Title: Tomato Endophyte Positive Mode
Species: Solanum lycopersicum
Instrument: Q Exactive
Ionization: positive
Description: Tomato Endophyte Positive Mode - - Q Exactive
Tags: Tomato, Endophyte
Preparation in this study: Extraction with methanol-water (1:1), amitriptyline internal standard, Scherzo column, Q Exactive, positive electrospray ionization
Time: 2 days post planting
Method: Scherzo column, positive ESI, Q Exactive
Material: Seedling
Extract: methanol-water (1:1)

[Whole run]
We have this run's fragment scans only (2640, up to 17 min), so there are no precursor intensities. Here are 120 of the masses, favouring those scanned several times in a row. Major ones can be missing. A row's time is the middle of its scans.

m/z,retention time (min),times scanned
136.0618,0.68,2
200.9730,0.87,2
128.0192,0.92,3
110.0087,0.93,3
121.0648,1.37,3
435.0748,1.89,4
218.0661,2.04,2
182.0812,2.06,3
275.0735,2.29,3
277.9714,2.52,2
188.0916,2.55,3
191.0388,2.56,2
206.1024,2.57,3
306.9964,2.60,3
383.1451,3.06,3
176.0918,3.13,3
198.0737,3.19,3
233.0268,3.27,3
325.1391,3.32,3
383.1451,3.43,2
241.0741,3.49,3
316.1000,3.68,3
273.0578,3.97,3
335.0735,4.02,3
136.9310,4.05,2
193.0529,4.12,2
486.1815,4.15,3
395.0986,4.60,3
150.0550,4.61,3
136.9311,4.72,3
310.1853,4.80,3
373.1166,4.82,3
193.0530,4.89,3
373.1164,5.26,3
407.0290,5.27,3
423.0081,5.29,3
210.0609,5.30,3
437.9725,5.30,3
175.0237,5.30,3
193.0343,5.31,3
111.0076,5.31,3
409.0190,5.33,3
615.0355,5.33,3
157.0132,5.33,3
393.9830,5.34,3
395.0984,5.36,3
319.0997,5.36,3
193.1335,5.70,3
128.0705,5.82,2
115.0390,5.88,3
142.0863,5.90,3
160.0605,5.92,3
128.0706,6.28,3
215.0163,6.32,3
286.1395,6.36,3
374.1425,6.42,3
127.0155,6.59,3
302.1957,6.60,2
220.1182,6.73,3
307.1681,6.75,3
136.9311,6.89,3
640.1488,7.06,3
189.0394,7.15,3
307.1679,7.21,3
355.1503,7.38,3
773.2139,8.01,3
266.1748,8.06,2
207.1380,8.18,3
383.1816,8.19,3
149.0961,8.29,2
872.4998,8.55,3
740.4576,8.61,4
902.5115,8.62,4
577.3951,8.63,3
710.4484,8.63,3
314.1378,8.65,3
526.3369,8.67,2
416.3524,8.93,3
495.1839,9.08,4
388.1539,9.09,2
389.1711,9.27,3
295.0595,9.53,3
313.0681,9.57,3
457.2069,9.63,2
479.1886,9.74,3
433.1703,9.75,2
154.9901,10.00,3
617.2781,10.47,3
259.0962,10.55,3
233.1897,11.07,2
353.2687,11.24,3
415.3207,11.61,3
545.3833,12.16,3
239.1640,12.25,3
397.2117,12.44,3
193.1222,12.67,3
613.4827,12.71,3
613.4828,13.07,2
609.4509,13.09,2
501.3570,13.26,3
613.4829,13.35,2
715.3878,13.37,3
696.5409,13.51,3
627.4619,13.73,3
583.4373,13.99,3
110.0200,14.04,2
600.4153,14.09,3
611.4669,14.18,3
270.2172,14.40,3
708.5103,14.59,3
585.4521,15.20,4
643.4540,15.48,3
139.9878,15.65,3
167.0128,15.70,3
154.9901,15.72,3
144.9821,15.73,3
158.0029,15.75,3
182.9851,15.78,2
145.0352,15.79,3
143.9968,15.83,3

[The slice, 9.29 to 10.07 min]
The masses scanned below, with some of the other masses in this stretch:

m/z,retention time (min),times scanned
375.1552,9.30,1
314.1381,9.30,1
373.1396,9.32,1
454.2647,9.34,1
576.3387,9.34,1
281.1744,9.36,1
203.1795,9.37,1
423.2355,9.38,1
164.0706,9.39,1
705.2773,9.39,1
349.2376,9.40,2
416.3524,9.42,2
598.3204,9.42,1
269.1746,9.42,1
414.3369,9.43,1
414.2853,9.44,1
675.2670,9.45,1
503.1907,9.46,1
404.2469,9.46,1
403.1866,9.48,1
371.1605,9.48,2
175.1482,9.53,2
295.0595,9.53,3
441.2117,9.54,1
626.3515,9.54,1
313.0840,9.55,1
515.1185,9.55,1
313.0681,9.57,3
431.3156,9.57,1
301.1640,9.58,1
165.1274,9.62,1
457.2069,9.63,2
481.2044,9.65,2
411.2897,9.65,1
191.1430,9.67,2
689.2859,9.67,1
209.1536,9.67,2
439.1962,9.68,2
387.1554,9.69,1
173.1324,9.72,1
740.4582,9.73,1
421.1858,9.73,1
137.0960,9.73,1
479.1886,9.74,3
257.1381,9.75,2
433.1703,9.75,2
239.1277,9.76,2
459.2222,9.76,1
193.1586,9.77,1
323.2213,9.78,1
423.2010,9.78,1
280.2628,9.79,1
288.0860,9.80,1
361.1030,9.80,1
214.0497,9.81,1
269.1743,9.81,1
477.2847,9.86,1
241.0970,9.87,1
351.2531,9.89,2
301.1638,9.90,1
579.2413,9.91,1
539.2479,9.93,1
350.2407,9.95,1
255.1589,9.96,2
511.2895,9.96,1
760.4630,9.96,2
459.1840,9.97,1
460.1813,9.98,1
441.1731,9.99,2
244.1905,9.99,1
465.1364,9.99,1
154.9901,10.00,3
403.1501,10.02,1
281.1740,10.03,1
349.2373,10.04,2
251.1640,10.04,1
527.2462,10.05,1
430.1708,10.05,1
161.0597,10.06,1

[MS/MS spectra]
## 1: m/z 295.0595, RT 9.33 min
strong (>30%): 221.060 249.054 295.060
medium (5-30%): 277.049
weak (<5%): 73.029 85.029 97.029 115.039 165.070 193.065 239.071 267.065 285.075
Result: The ion is C17H11O5+.
Chance of each structure for C17H12O6 [M+H-H2O]+:
- O=C(O)C=Cc1cc(O)c2c(c1)C=Cc1cc(O)c(O)cc1O2: 0.06
- O=C(O)c1cc(-c2ccc(O)c(O)c2)c2cc(O)c(O)cc2c1: 0.05
- none of these: 0.89
Annotated peaks:
- 97.029 C5H5O2+
- 165.070 C13H9+
- 193.065 C14H9O+
- 221.060 C15H9O2+
- 239.071 C15H11O3+
- 249.054 C16H9O3+
- 267.065 C16H11O4+
- 277.049 C17H9O4+
- 295.060 C17H11O5+ precursor

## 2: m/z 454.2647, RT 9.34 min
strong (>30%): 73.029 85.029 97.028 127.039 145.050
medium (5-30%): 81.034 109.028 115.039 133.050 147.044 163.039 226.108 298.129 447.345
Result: The ion is C20H40NO10+. Likely class: Fatty Acyls.
Annotated peaks:
- 73.029 C3H5O2+
- 81.034 C5H5O+
- 85.029 C4H5O2+
- 97.028 C5H5O2+
- 109.028 C6H5O2+
- 115.039 C5H7O3+
- 127.039 C6H7O3+
- 133.050 C5H9O4+
- 145.050 C6H9O4+
- 147.044 C9H7O2+
- 163.039 C9H7O3+
- 226.108 C11H16NO4+

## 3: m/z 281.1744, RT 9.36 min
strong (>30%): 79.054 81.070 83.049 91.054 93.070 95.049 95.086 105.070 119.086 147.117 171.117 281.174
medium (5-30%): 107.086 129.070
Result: The ion is C16H25O4+.
Annotated peaks:
- 79.054 C6H7+
- 81.070 C6H9+
- 83.049 C5H7O+
- 91.054 C7H7+
- 93.070 C7H9+
- 95.049 C6H7O+
- 95.086 C7H11+
- 105.070 C8H9+
- 107.086 C8H11+
- 119.086 C9H11+
- 129.070 C10H9+
- 147.117 C11H15+
- 171.117 C13H15+
- 281.174 C16H25O4+ precursor

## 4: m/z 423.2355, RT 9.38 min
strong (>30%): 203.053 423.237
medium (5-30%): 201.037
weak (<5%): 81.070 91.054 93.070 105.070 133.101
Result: Likely formula C21H36O7 ([M+Na]+, ion C21H36NaO7+).
Annotated peaks:
- 81.070 C6H9+
- 91.054 C7H7+
- 93.070 C7H9+
- 105.070 C8H9+
- 133.101 C10H13+
- 201.037 C6H10NaO6+
- 203.053 C6H12NaO6+
- 423.237 C21H36NaO7+ precursor

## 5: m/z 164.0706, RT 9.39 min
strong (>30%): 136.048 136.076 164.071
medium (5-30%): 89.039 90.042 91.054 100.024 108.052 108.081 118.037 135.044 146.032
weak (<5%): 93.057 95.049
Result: Tentative composition C9H10NO2+.
Annotated peaks:
- 89.039 C7H5+
- 91.054 C7H7+
- 95.049 C6H7O+
- 108.081 C7H10N+
- 135.044 C8H7O2+
- 136.076 C8H10NO+
- 164.071 C9H10NO2+ precursor

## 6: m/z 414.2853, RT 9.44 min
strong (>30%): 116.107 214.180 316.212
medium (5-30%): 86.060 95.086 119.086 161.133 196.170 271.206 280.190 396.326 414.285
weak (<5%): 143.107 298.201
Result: Tentative composition C22H40NO6+.
Annotated peaks:
- 86.060 C4H8NO+
- 95.086 C7H11+
- 116.107 C6H14NO+
- 119.086 C9H11+
- 143.107 C8H15O2+
- 161.133 C12H17+
- 196.170 C12H22NO+
- 214.180 C12H24NO2+
- 271.206 C19H27O+
- 280.190 C16H26NO3+
- 298.201 C16H28NO4+
- 316.212 C16H30NO5+
- 414.285 C22H40NO6+ precursor

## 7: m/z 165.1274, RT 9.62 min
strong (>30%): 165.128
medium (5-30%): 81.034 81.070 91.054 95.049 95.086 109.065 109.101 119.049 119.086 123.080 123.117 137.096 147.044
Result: The ion is C11H17O+. This scan alone may not settle the call.
Annotated peaks:
- 81.034 C5H5O+
- 81.070 C6H9+
- 91.054 C7H7+
- 95.049 C6H7O+
- 95.086 C7H11+
- 109.065 C7H9O+
- 109.101 C8H13+
- 119.086 C9H11+
- 123.080 C8H11O+
- 123.117 C9H15+
- 137.096 C9H13O+
- 165.128 C11H17O+ precursor

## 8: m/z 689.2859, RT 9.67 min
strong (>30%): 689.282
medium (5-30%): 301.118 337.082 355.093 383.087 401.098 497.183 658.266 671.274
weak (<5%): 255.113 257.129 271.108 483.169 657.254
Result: Losses from the precursor: H2O to 671.274. Tentative formulas, best first: C41H41N2O8+, score 0.49.

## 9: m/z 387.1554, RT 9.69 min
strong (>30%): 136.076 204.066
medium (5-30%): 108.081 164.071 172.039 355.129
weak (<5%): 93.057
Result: Losses from the precursor: CH4O to 355.129. Tentative formulas, best first: C20H23N2O6+, score 0.66. Top candidate: [M+H]+ of C20H22N2O6. Assuming C20H23N2O6+: fragment formulas: 355.129 C19H19N2O5+, 204.066 C11H10NO3+, 172.039 C10H6NO2+, 164.071 C9H10NO2+, 136.076 C8H10NO+, 108.081 C7H10N+.

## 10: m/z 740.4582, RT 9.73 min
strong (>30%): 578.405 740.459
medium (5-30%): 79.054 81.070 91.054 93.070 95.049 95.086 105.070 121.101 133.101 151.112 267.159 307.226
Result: Losses from the precursor: C6H10O5 to 578.405. Tentative formulas, best first: C39H66NO12+, score 0.82. Top candidate: [M+H]+ of C39H65NO12. Assuming C39H66NO12+: fragments: 578.405 C33H56NO7+, 307.226 C19H31O3+, 267.159 C15H23O4+, 151.112 C10H15O+, 133.101 C10H13+, 121.101 C9H13+, 105.070 C8H9+, 95.086 C7H11+, 95.049 C6H7O+, 93.070 C7H9+, 91.054 C7H7+, 81.070 C6H9+, 79.054 C6H7+.

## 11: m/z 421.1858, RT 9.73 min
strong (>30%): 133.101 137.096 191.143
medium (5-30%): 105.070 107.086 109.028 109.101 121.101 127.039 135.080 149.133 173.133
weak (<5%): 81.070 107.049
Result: The ion is C22H29O8+.
Annotated peaks:
- 81.070 C6H9+
- 105.070 C8H9+
- 107.049 C7H7O+
- 107.086 C8H11+
- 109.028 C6H5O2+
- 109.101 C8H13+
- 121.101 C9H13+
- 127.039 C6H7O3+
- 133.101 C10H13+
- 135.080 C9H11O+
- 137.096 C9H13O+
- 149.133 C11H17+
- 173.133 C13H17+
- 191.143 C13H19O+

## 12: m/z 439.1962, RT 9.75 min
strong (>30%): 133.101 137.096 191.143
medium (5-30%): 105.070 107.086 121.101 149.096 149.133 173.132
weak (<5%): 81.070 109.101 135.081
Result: The ion is C22H31O9+.
Annotated peaks:
- 81.070 C6H9+
- 105.070 C8H9+
- 107.086 C8H11+
- 109.101 C8H13+
- 121.101 C9H13+
- 133.101 C10H13+
- 135.081 C9H11O+
- 137.096 C9H13O+
- 149.096 C10H13O+
- 149.133 C11H17+
- 173.132 C13H17+
- 191.143 C13H19O+

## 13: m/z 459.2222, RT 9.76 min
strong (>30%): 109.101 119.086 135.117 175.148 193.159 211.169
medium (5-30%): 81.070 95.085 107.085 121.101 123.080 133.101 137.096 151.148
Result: The ion is C22H35O10+. Likely class: Fatty Acyls.
Annotated peaks:
- 81.070 C6H9+
- 95.085 C7H11+
- 107.085 C8H11+
- 109.101 C8H13+
- 119.086 C9H11+
- 121.101 C9H13+
- 123.080 C8H11O+
- 133.101 C10H13+
- 135.117 C10H15+
- 137.096 C9H13O+
- 151.148 C11H19+
- 175.148 C13H19+
- 193.159 C13H21O+
- 211.169 C13H23O2+

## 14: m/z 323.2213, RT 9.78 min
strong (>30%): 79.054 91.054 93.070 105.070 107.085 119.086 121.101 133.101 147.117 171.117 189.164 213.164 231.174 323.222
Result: The ion is C19H31O4+.
Annotated peaks:
- 79.054 C6H7+
- 91.054 C7H7+
- 93.070 C7H9+
- 105.070 C8H9+
- 107.085 C8H11+
- 119.086 C9H11+
- 121.101 C9H13+
- 133.101 C10H13+
- 147.117 C11H15+
- 171.117 C13H15+
- 189.164 C14H21+
- 213.164 C16H21+
- 231.174 C16H23O+
- 323.222 C19H31O4+ precursor

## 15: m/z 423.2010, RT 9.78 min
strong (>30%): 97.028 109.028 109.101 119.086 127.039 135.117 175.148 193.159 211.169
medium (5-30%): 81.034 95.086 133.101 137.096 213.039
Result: The ion is C22H31O8+.
Annotated peaks:
- 81.034 C5H5O+
- 95.086 C7H11+
- 97.028 C5H5O2+
- 109.028 C6H5O2+
- 109.101 C8H13+
- 119.086 C9H11+
- 127.039 C6H7O3+
- 133.101 C10H13+
- 135.117 C10H15+
- 137.096 C9H13O+
- 175.148 C13H19+
- 193.159 C13H21O+
- 211.169 C13H23O2+
- 213.039 C9H9O6+

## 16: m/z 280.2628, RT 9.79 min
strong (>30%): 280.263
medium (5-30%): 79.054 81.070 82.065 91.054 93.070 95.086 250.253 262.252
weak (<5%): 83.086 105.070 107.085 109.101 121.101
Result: The ion is C18H34NO+.
Annotated peaks:
- 79.054 C6H7+
- 81.070 C6H9+
- 82.065 C5H8N+
- 83.086 C6H11+
- 91.054 C7H7+
- 93.070 C7H9+
- 95.086 C7H11+
- 105.070 C8H9+
- 107.085 C8H11+
- 109.101 C8H13+
- 121.101 C9H13+
- 250.253 C17H32N+
- 262.252 C18H32N+
- 280.263 C18H34NO+ precursor

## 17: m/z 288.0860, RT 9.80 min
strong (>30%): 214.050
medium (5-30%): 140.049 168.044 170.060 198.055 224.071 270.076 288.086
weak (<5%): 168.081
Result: Tentative composition C15H14NO5+.
Annotated peaks:
- 140.049 C10H6N+
- 168.044 C11H6NO+
- 168.081 C12H10N+
- 170.060 C11H8NO+
- 198.055 C12H8NO2+
- 214.050 C12H8NO3+
- 224.071 C14H10NO2+
- 270.076 C15H12NO4+
- 288.086 C15H14NO5+ precursor

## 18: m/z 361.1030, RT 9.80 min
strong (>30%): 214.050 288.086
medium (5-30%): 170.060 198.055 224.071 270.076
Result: Tentative composition C17H17N2O7+.
Annotated peaks:
- 170.060 C11H8NO+
- 198.055 C12H8NO2+
- 214.050 C12H8NO3+
- 224.071 C14H10NO2+
- 270.076 C15H12NO4+
- 288.086 C15H14NO5+

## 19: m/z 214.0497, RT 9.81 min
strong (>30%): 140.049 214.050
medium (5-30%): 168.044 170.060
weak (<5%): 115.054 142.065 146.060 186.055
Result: The ion is C12H8NO3+.
Annotated peaks:
- 115.054 C9H7+
- 140.049 C10H6N+
- 142.065 C10H8N+
- 168.044 C11H6NO+
- 170.060 C11H8NO+
- 186.055 C11H8NO2+
- 214.050 C12H8NO3+ precursor

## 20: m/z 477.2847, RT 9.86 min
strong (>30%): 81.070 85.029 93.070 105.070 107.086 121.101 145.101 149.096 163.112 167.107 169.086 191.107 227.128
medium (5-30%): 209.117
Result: Tentative composition C27H41O7+.
Annotated peaks:
- 81.070 C6H9+
- 85.029 C4H5O2+
- 93.070 C7H9+
- 105.070 C8H9+
- 107.086 C8H11+
- 121.101 C9H13+
- 145.101 C11H13+
- 149.096 C10H13O+
- 163.112 C11H15O+
- 167.107 C10H15O2+
- 169.086 C9H13O3+
- 191.107 C12H15O2+
- 209.117 C12H17O3+
- 227.128 C12H19O4+

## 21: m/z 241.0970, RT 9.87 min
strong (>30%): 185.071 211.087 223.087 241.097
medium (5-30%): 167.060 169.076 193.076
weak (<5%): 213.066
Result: Likely formula C14H12N2O2 ([M+H]+, ion C14H13N2O2+).
Chance of each structure for C14H12N2O2 [M+H]+:
- 3-hydroxy-1-(9H-pyrido[3,4-b]indol-1-yl)propan-1-one, O=C(CCO)c1nccc2c1[nH]c1ccccc12 (in silico): 0.21
- none of these: 0.79
Annotated peaks:
- 167.060 C11H7N2+
- 169.076 C11H9N2+
- 185.071 C11H9N2O+
- 193.076 C13H9N2+
- 211.087 C13H11N2O+
- 213.066 C12H9N2O2+
- 223.087 C14H11N2O+
- 241.097 C14H13N2O2+ precursor

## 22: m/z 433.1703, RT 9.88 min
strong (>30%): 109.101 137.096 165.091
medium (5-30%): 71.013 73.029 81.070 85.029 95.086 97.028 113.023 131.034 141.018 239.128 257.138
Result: Tentative composition C19H29O11+.
Annotated peaks:
- 71.013 C3H3O2+
- 73.029 C3H5O2+
- 81.070 C6H9+
- 85.029 C4H5O2+
- 95.086 C7H11+
- 97.028 C5H5O2+
- 109.101 C8H13+
- 113.023 C5H5O3+
- 131.034 C5H7O4+
- 137.096 C9H13O+
- 141.018 C6H5O4+
- 165.091 C10H13O2+
- 239.128 C13H19O4+
- 257.138 C13H21O5+

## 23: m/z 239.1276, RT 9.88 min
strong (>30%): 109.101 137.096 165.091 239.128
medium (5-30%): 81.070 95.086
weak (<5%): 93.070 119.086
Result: The ion is C13H19O4+.
Annotated peaks:
- 81.070 C6H9+
- 93.070 C7H9+
- 95.086 C7H11+
- 109.101 C8H13+
- 119.086 C9H11+
- 137.096 C9H13O+
- 165.091 C10H13O2+
- 239.128 C13H19O4+ precursor

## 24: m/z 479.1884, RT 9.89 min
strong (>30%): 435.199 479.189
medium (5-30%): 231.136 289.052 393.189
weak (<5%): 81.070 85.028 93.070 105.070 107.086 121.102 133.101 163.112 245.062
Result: Likely formula C22H32O10 ([M+Na]+, ion C22H32NaO10+).
Chance of each structure for C22H32O10 [M+Na]+:
- CC1=CC(=O)CC(C)(C)C1C=CC(C)OC1OC(COC(=O)CC(=O)O)C(O)C(O)C1O (in silico): 0.10
- none of these: 0.90
Annotated peaks:
- 81.070 C6H9+
- 85.028 C4H5O2+
- 93.070 C7H9+
- 105.070 C8H9+
- 107.086 C8H11+
- 121.102 C9H13+
- 133.101 C10H13+
- 163.112 C11H15O+
- 231.136 C13H20NaO2+
- 245.062 C8H14NaO7+
- 289.052 C9H14NaO9+
- 393.189 C19H30NaO7+
- 435.199 C21H32NaO8+
- 479.189 C22H32NaO10+ precursor

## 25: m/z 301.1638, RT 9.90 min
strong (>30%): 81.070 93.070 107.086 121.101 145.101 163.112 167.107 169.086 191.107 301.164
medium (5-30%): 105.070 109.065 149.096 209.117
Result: Tentative composition C15H25O6+.
Annotated peaks:
- 81.070 C6H9+
- 93.070 C7H9+
- 105.070 C8H9+
- 107.086 C8H11+
- 109.065 C7H9O+
- 121.101 C9H13+
- 145.101 C11H13+
- 149.096 C10H13O+
- 163.112 C11H15O+
- 167.107 C10H15O2+
- 169.086 C9H13O3+
- 191.107 C12H15O2+
- 209.117 C12H17O3+
- 301.164 C15H25O6+ precursor

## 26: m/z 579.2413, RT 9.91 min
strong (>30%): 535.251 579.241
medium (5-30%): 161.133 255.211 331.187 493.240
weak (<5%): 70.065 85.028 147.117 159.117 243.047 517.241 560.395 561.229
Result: Likely formula C27H40O12 ([M+Na]+, ion C27H40NaO12+).
Annotated peaks:
- 85.028 C4H5O2+
- 147.117 C11H15+
- 159.117 C12H15+
- 161.133 C12H17+
- 243.047 C8H12NaO7+
- 255.211 C19H27+
- 331.187 C18H28NaO4+
- 493.240 C24H38NaO9+
- 517.241 C26H38NaO9+
- 535.251 C26H40NaO10+
- 561.229 C27H38NaO11+
- 579.241 C27H40NaO12+ precursor

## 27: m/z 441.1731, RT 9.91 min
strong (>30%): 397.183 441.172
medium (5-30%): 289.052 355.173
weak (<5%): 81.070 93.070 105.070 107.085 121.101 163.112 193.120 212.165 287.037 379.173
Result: Likely formula C19H30O10 ([M+Na]+, ion C19H30NaO10+).
Chance of each structure for C19H30O10 [M+Na]+:
- CC(C)C1=CC(OC2OC(COC(=O)CC(=O)O)C(O)C(O)C2O)C(C)(O)CC1: 0.12
- C=CC(C)(O)CCC=C(C)COC1OC(COC(=O)CC(=O)O)C(O)C(O)C1O (in silico): 0.08
- none of these: 0.80
Annotated peaks:
- 81.070 C6H9+
- 93.070 C7H9+
- 105.070 C8H9+
- 107.085 C8H11+
- 121.101 C9H13+
- 163.112 C11H15O+
- 193.120 C10H18NaO2+
- 287.037 C9H12NaO9+
- 289.052 C9H14NaO9+
- 355.173 C16H28NaO7+
- 379.173 C18H28NaO7+
- 397.183 C18H30NaO8+
- 441.172 C19H30NaO10+ precursor

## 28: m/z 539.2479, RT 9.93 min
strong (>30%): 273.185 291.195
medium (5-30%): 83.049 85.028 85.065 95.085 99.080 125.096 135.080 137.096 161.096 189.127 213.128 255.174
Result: Likely formula C27H38O11 ([M+H]+, ion C27H39O11+).
Annotated peaks:
- 83.049 C5H7O+
- 85.028 C4H5O2+
- 85.065 C5H9O+
- 95.085 C7H11+
- 99.080 C6H11O+
- 125.096 C8H13O+
- 135.080 C9H11O+
- 137.096 C9H13O+
- 161.096 C11H13O+
- 189.127 C13H17O+
- 213.128 C15H17O+
- 255.174 C18H23O+
- 273.185 C18H25O2+
- 291.195 C18H27O3+

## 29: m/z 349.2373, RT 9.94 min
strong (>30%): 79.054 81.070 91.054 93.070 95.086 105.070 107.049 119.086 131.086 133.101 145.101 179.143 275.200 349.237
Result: The ion is C21H33O4+.
Annotated peaks:
- 79.054 C6H7+
- 81.070 C6H9+
- 91.054 C7H7+
- 93.070 C7H9+
- 95.086 C7H11+
- 105.070 C8H9+
- 107.049 C7H7O+
- 119.086 C9H11+
- 131.086 C10H11+
- 133.101 C10H13+
- 145.101 C11H13+
- 179.143 C12H19O+
- 275.200 C18H27O2+
- 349.237 C21H33O4+ precursor

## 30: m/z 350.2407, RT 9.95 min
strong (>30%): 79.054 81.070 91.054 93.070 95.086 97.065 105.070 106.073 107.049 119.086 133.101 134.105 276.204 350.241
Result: The ion is C21H33O4+. The selected precursor is its M+1 isotope peak.

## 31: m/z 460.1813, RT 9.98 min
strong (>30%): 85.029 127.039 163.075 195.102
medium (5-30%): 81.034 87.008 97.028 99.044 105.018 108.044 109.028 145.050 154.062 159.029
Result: Likely formula C20H26O11 ([M+NH4]+, ion C20H30NO11+).
Chance of each structure for C20H26O11 [M+NH4]+:
- C=CCc1cc(OC)c(OC2OC(COC(=O)CC(=O)O)C(O)C(O)C2O)c(OC)c1 (in silico): 0.11
- none of these: 0.89
Annotated peaks:
- 81.034 C5H5O+
- 85.029 C4H5O2+
- 87.008 C3H3O3+
- 97.028 C5H5O2+
- 99.044 C5H7O2+
- 105.018 C3H5O4+
- 109.028 C6H5O2+
- 127.039 C6H7O3+
- 145.050 C6H9O4+
- 154.062 C8H10O3+•
- 159.029 C6H7O5+
- 163.075 C10H11O2+
- 195.102 C11H15O3+

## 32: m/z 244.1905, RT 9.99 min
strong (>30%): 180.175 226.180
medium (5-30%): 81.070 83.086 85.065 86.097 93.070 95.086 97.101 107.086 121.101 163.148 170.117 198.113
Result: Likely formula C13H25NO3 ([M+H]+, ion C13H26NO3+). Likely class: Fatty Acyls.
Chance of each structure for C13H25NO3 [M+H]+:
- 13-amino-13-oxotridecanoic acid, NC(=O)CCCCCCCCCCCC(=O)O (in silico): 0.21
- none of these: 0.79
Annotated peaks:
- 81.070 C6H9+
- 83.086 C6H11+
- 85.065 C5H9O+
- 86.097 C5H12N+
- 93.070 C7H9+
- 95.086 C7H11+
- 97.101 C7H13+
- 107.086 C8H11+
- 121.101 C9H13+
- 163.148 C12H19+
- 170.117 C9H16NO2+
- 180.175 C12H22N+
- 226.180 C13H24NO2+

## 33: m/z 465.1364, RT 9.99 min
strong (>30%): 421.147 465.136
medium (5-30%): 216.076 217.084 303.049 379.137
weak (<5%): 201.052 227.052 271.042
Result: Appears at about the same time as scan 31, and together they fit one molecule, C20H26O11, as [M+NH4]+ there and [M+Na]+ here. The ion is then C20H26NaO11+.
Chance of each structure for C20H26O11 [M+Na]+:
- CC=Cc1cc(OC)c(OC2OC(COC(=O)CC(=O)O)C(O)C(O)C2O)c(OC)c1 (in silico): 0.18
- none of these: 0.82
Annotated peaks:
- 201.052 C10H10NaO3+
- 216.076 C11H13NaO3+•
- 217.084 C11H14NaO3+
- 227.052 C8H12NaO6+
- 271.042 C9H12NaO8+
- 379.137 C17H24NaO8+
- 421.147 C19H26NaO9+
- 465.136 C20H26NaO11+ precursor

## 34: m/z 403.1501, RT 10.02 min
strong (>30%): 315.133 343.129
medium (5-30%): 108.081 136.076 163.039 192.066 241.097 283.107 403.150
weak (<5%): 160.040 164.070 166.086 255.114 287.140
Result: Likely formula C20H22N2O7 ([M+H]+, ion C20H23N2O7+).
Annotated peaks:
- 108.081 C7H10N+
- 136.076 C8H10NO+
- 160.040 C9H6NO2+
- 163.039 C9H7O3+
- 164.070 C9H10NO2+
- 166.086 C9H12NO2+
- 192.066 C10H10NO3+
- 241.097 C14H13N2O2+
- 255.114 C15H15N2O2+
- 283.107 C16H15N2O3+
- 287.140 C16H19N2O3+
- 315.133 C17H19N2O4+
- 343.129 C18H19N2O5+
- 403.150 C20H23N2O7+ precursor

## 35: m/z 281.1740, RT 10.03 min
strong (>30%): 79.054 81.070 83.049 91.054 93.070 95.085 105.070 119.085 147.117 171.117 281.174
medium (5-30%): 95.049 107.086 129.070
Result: The ion is C16H25O4+.
Annotated peaks:
- 79.054 C6H7+
- 81.070 C6H9+
- 83.049 C5H7O+
- 91.054 C7H7+
- 93.070 C7H9+
- 95.049 C6H7O+
- 95.085 C7H11+
- 105.070 C8H9+
- 107.086 C8H11+
- 119.085 C9H11+
- 129.070 C10H9+
- 147.117 C11H15+
- 171.117 C13H15+
- 281.174 C16H25O4+ precursor

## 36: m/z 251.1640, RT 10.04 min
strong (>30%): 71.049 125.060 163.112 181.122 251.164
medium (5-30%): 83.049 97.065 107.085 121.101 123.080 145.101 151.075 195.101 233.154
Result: The ion is C15H23O3+.
Annotated peaks:
- 71.049 C4H7O+
- 83.049 C5H7O+
- 97.065 C6H9O+
- 107.085 C8H11+
- 121.101 C9H13+
- 123.080 C8H11O+
- 125.060 C7H9O2+
- 145.101 C11H13+
- 151.075 C9H11O2+
- 163.112 C11H15O+
- 181.122 C11H17O2+
- 195.101 C11H15O3+
- 233.154 C15H21O2+
- 251.164 C15H23O3+ precursor

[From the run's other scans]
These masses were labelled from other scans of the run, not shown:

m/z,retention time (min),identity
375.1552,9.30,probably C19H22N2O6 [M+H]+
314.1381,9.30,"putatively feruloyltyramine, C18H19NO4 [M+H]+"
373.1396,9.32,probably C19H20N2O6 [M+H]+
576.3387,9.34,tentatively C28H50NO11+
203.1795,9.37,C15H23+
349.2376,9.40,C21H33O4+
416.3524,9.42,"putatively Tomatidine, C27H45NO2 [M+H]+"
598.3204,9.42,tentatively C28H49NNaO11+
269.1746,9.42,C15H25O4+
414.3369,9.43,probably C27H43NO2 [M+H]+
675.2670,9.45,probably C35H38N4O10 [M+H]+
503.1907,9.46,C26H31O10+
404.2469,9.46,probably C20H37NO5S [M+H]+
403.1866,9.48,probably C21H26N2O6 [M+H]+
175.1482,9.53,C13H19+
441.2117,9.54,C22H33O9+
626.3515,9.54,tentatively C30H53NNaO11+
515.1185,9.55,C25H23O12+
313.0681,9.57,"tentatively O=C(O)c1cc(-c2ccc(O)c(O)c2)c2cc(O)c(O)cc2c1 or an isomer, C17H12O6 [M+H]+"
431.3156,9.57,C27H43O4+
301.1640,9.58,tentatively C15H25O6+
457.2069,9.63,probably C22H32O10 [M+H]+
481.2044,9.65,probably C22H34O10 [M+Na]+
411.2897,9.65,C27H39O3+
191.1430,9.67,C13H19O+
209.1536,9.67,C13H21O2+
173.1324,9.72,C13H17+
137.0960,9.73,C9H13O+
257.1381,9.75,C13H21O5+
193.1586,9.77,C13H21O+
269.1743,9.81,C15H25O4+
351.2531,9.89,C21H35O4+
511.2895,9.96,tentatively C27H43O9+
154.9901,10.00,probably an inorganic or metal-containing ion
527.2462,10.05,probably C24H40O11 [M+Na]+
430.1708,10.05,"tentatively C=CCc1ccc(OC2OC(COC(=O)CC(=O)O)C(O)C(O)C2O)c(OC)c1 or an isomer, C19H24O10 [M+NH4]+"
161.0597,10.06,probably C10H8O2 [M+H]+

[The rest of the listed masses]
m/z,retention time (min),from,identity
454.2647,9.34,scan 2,C20H40NO10+
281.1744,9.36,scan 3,C16H25O4+
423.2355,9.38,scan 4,probably C21H36O7 [M+Na]+
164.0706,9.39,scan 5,tentatively C9H10NO2+
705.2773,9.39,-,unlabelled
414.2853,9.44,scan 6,tentatively C22H40NO6+
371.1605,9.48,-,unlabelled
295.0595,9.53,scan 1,C17H11O5+
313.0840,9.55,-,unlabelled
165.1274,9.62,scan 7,probably C11H17O+
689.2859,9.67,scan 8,unlabelled
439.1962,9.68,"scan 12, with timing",probably [M+H-H2O]+ of the molecule that gives 457.2069 (C22H32O10)
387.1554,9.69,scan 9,unlabelled
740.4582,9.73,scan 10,unlabelled
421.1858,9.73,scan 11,C22H29O8+
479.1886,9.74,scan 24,probably C22H32O10 [M+Na]+
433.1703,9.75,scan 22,tentatively C19H29O11+
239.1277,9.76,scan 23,C13H19O4+
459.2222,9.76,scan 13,C22H35O10+
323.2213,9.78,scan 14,C19H31O4+
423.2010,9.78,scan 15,C22H31O8+
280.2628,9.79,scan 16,C18H34NO+
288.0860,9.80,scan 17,tentatively C15H14NO5+
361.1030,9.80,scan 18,tentatively C17H17N2O7+
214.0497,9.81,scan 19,C12H8NO3+
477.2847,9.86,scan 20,tentatively C27H41O7+
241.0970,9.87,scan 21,probably C14H12N2O2 [M+H]+
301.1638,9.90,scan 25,tentatively C15H25O6+
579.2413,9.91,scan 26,probably C27H40O12 [M+Na]+
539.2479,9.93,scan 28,probably C27H38O11 [M+H]+
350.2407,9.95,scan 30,perhaps an isotope peak of C21H33O4+
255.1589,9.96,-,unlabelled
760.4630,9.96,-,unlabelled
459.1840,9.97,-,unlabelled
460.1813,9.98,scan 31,probably C20H26O11 [M+NH4]+
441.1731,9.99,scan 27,probably C19H30O10 [M+Na]+
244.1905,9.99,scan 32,probably C13H25NO3 [M+H]+
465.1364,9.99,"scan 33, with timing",probably [M+Na]+ of the molecule that gives 460.1813 (C20H26O11)
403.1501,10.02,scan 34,probably C20H22N2O7 [M+H]+
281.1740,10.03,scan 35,C16H25O4+
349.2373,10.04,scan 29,C21H33O4+
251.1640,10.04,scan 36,C15H23O3+

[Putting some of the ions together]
- At 9.63 min, 2 masses probably come from one molecule, C22H32O10: 457.2069 [M+H]+ and 439.1962 [M+H-H2O]+.
- At 9.98 min, 2 masses probably come from one molecule, C20H26O11: 460.1813 [M+NH4]+ and 465.1364 [M+Na]+.